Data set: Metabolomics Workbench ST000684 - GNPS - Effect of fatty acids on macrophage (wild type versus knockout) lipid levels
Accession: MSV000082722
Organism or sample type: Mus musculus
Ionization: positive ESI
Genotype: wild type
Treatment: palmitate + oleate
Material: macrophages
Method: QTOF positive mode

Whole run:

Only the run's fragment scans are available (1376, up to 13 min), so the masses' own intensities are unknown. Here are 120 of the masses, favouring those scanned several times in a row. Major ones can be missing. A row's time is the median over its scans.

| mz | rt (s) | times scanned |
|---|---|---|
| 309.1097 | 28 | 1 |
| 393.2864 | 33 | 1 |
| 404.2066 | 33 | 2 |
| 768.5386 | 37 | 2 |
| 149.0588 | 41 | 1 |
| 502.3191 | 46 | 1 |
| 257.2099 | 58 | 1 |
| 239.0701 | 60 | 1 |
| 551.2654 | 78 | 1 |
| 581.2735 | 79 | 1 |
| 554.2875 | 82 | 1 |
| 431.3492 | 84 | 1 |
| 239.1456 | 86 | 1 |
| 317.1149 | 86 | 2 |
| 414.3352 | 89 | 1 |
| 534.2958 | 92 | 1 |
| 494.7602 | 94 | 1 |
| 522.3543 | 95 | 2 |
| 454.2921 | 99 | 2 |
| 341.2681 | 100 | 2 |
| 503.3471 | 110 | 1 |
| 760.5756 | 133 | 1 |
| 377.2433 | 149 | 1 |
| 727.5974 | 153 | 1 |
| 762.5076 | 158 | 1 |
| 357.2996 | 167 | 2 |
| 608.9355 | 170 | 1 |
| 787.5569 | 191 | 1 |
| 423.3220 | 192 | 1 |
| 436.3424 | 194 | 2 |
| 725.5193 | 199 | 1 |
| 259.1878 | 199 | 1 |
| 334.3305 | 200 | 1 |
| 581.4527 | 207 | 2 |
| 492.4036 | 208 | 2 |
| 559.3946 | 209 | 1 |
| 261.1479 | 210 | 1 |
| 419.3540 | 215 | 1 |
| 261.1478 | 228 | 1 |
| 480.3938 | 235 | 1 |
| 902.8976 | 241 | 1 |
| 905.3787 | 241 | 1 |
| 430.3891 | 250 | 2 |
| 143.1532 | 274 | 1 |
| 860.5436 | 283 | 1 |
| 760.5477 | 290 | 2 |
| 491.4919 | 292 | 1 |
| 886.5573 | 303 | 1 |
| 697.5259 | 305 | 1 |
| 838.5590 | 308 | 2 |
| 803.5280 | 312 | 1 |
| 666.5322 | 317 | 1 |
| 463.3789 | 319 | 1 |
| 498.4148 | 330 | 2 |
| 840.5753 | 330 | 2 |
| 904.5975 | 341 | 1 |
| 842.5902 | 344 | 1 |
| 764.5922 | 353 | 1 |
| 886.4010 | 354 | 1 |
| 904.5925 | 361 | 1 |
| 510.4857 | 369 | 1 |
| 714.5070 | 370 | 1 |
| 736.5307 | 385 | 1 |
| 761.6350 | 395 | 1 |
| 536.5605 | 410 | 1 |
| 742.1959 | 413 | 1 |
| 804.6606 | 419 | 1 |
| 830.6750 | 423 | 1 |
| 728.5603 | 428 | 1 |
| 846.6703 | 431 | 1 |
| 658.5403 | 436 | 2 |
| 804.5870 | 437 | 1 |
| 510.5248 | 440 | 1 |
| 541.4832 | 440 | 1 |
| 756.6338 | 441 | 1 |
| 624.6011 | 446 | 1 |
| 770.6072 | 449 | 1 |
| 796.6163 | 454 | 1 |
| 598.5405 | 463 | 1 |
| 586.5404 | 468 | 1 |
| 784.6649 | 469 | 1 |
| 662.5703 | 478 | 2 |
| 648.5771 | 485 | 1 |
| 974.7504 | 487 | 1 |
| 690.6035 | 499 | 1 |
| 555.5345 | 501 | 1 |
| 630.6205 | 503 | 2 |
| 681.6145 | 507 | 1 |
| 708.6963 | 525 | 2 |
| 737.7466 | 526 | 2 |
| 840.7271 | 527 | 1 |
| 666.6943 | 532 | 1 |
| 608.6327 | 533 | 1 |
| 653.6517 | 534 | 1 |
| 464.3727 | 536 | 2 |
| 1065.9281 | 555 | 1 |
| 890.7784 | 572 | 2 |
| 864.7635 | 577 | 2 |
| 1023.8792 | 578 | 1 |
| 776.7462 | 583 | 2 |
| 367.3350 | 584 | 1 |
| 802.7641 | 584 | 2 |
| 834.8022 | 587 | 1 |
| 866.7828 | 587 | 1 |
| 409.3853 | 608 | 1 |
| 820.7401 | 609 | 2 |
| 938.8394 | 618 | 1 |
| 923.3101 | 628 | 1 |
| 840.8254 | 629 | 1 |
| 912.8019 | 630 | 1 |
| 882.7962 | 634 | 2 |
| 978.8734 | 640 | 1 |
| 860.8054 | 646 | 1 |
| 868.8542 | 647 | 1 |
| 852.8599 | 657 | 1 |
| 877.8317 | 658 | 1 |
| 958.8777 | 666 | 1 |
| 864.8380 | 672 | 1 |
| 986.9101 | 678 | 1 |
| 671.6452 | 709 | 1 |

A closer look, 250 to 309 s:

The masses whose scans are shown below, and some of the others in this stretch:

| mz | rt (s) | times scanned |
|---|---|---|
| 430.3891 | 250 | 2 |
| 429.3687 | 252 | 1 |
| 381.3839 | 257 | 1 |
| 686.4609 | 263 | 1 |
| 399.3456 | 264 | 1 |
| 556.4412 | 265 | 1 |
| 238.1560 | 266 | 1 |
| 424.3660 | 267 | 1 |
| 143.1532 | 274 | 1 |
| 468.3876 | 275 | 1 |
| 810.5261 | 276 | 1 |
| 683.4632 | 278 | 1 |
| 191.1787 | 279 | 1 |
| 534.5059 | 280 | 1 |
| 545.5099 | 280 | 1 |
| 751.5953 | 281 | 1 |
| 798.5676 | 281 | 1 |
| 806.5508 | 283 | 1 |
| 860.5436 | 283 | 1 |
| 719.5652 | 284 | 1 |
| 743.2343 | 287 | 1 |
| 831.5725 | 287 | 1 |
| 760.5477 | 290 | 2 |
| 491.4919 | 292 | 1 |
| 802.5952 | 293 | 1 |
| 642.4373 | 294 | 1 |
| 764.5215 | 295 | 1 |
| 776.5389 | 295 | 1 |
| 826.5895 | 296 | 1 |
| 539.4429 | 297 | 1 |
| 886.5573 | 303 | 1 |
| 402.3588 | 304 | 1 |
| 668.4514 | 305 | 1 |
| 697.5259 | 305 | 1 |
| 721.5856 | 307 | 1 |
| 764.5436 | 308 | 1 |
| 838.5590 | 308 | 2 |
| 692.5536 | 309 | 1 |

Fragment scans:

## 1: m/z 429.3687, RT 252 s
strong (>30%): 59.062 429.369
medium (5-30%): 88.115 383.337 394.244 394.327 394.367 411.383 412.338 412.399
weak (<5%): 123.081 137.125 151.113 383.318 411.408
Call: Composition C24H49N2O4+; not identified further. This ion alone may not settle the call.

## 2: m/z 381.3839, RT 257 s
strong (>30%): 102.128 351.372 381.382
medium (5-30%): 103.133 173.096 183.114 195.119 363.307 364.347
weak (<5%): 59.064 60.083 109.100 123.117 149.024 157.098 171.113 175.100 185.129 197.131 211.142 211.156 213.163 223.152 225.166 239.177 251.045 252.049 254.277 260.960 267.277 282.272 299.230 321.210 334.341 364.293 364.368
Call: Losses from the precursor: CH2O to 351.372. Low-mass fragments fit 102.128 C6H16N+.

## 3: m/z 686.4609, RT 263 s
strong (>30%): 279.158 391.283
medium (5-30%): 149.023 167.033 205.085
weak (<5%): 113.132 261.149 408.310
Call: Ion formula probably C40H64NO8+. This ion alone may not settle the call. Estimated probability 0.88.
Fragment ions: m/z 149.023 C8H5O3+ | m/z 167.033 C8H7O4+ | m/z 205.085 C12H13O3+ | m/z 279.158 C16H23O4+ | m/z 391.283 C24H39O4+

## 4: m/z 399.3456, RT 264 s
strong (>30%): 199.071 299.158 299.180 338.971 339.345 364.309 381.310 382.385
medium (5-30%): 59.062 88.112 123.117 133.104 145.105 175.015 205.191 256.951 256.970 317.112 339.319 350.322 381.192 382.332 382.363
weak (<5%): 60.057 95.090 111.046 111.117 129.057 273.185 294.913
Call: Losses from the precursor: H2O + NH3 to 364.309. Low-mass fragments fit 123.117 C9H15+, 88.112 C5H14N+.

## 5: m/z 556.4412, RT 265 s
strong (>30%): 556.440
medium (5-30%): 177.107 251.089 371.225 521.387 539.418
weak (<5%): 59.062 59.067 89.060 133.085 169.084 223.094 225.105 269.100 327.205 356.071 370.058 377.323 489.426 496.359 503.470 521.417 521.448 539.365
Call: Ion formula probably C28H62NO9+. This scan alone may not settle the call.

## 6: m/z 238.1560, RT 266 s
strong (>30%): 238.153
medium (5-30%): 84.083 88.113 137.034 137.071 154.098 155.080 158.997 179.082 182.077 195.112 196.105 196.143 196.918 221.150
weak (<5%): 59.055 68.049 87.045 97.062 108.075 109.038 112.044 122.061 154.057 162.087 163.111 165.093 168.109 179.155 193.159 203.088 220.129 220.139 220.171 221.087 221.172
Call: Losses from the precursor: C3H9N to 179.082. Low-mass fragments fit 68.049 C4H6N+.

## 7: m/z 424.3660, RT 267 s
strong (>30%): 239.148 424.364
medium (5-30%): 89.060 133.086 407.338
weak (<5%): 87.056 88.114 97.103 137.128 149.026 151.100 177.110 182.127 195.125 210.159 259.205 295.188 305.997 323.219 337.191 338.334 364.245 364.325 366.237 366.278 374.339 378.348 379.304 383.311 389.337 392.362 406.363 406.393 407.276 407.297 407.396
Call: Ion formula probably C22H50NO6+. Estimated probability 0.53.
Fragment ions: m/z 239.148 C10H23O6+ | m/z 407.338 C22H47O6+ loss of NH3 | m/z 424.364 C22H50NO6+ precursor
Possible structures for C22H46O6 [M+NH4]+ (probability): Laureth-5, CCCCCCCCCCCCOCCOCCOCCOCCOCCO, p=0.19 | other, p=0.81

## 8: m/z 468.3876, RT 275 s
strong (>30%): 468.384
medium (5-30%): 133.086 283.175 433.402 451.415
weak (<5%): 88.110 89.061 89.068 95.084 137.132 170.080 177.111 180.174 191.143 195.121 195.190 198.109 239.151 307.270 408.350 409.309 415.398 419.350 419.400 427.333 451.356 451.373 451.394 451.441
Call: Low-mass fragments fit 133.086 C6H13O3+, 89.061 C4H9O2+. Commonly read as 133.086 (polyethylene glycol unit), though other structures fit.

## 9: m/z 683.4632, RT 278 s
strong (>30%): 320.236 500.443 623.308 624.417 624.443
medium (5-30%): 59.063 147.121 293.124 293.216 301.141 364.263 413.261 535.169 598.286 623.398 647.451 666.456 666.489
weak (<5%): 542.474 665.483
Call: Ion formula probably C38H68O8P+. This ion alone may not settle the call.

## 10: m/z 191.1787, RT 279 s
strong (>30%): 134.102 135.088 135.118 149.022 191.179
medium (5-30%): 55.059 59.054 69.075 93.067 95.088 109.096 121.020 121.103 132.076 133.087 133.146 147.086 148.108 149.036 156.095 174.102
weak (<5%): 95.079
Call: Composition C14H23+; not identified further. This scan alone may not settle the call.

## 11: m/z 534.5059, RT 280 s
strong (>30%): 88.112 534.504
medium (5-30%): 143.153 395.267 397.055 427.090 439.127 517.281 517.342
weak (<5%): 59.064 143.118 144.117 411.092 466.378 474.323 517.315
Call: Low-mass fragments fit 143.153 C8H19N2+, 88.112 C5H14N+.

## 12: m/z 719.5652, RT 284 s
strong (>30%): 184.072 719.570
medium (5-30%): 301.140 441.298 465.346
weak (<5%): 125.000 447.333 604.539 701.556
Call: Ion C39H80N2O7P+, likely [M+H]+ of C39H79N2O7P; structure open. This scan alone may not settle the call. Estimated probability 0.77.
Fragment ions: m/z 184.072 C5H15NO4P+ | m/z 441.298 C21H46O7P+ | m/z 465.346 C23H50N2O5P+ | m/z 604.539 C35H75NO4P+ | m/z 701.556 C39H78N2O6P+ loss of H2O | m/z 719.570 C39H80N2O7P+ precursor

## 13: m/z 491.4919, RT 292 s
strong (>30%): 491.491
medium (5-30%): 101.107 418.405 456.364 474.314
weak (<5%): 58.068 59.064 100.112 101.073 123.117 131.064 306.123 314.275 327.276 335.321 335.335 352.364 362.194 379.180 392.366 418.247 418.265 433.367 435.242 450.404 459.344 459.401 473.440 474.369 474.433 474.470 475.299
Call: Low-mass fragments fit 123.117 C9H15+, 101.107 C5H13N2+, 100.112 C6H14N+.

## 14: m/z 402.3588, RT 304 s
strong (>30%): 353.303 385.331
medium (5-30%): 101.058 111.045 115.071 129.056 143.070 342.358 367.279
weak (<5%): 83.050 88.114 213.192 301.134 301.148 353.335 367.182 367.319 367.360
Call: Losses from the precursor: NH3 to 385.331. Candidate ion formulas, none certain: C23H48NO4+, score 0.86. Top candidate: [M+NH4]+ of C23H44O4. Assuming C23H48NO4+: peaks explained: 385.331 C23H45O4+, 367.319 C23H43O3+, 353.303 C22H41O3+, 143.070 C7H11O3+.

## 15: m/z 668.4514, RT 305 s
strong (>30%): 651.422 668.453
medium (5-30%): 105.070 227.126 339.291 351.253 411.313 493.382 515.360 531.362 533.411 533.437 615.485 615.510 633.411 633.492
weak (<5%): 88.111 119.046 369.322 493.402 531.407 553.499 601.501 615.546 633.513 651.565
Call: Losses from the precursor: NH3 to 651.422, H2O + NH3 to 633.411. Low-mass fragments fit 105.070 C8H9+. Candidate ion formulas, none certain: C35H67NNaO7S+, score 0.10.

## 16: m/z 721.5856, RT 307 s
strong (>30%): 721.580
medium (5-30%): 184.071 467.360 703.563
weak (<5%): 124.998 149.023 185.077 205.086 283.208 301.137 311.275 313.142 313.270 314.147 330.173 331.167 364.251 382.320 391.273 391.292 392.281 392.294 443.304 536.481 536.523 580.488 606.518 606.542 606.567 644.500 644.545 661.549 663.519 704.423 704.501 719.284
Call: A weak lead: PC O-31:1, C39H78NO7P, [M+NH4]+. Estimated probability 0.59.
Fragment ions: m/z 149.023 C8H5O3+ | m/z 467.360 C23H52N2O5P+ | m/z 536.481 C30H67NO4P+ | m/z 644.500 C36H71NO6P+ | m/z 721.580 C39H82N2O7P+ precursor

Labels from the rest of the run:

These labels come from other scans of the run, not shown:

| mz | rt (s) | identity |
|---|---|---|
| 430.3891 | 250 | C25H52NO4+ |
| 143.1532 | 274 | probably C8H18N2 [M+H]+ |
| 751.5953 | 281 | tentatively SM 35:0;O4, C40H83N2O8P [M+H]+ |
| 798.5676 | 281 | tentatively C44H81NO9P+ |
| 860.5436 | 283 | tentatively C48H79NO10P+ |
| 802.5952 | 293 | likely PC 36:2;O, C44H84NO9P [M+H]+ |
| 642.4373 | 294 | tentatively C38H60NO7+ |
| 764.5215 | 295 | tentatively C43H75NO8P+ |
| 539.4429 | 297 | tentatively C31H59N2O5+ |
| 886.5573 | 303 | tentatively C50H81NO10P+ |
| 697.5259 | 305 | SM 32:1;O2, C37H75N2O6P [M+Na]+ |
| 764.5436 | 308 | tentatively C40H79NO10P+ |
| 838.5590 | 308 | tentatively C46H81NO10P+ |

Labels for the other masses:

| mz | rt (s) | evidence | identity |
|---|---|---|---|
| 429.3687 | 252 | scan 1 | probably C24H49N2O4+ |
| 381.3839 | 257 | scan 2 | not assigned |
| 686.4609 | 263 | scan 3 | tentatively C40H64NO8+ |
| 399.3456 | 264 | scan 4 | not assigned |
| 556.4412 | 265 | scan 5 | tentatively C28H62NO9+ |
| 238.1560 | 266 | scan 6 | not assigned |
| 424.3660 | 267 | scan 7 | tentatively C22H50NO6+ |
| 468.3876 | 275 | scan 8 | not assigned |
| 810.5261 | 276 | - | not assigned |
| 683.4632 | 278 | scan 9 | tentatively C38H68O8P+ |
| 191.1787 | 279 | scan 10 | probably C14H23+ |
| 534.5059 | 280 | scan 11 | not assigned |
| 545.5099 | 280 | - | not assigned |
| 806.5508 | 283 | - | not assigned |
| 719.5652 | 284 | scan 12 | probably C39H79N2O7P [M+H]+ |
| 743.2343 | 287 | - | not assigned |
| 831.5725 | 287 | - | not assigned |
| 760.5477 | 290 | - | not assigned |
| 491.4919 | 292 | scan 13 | not assigned |
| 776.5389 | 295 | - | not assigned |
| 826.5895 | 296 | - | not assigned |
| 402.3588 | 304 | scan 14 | not assigned |
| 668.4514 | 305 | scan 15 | not assigned |
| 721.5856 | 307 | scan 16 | tentatively PC O-31:1, C39H78NO7P [M+NH4]+ |
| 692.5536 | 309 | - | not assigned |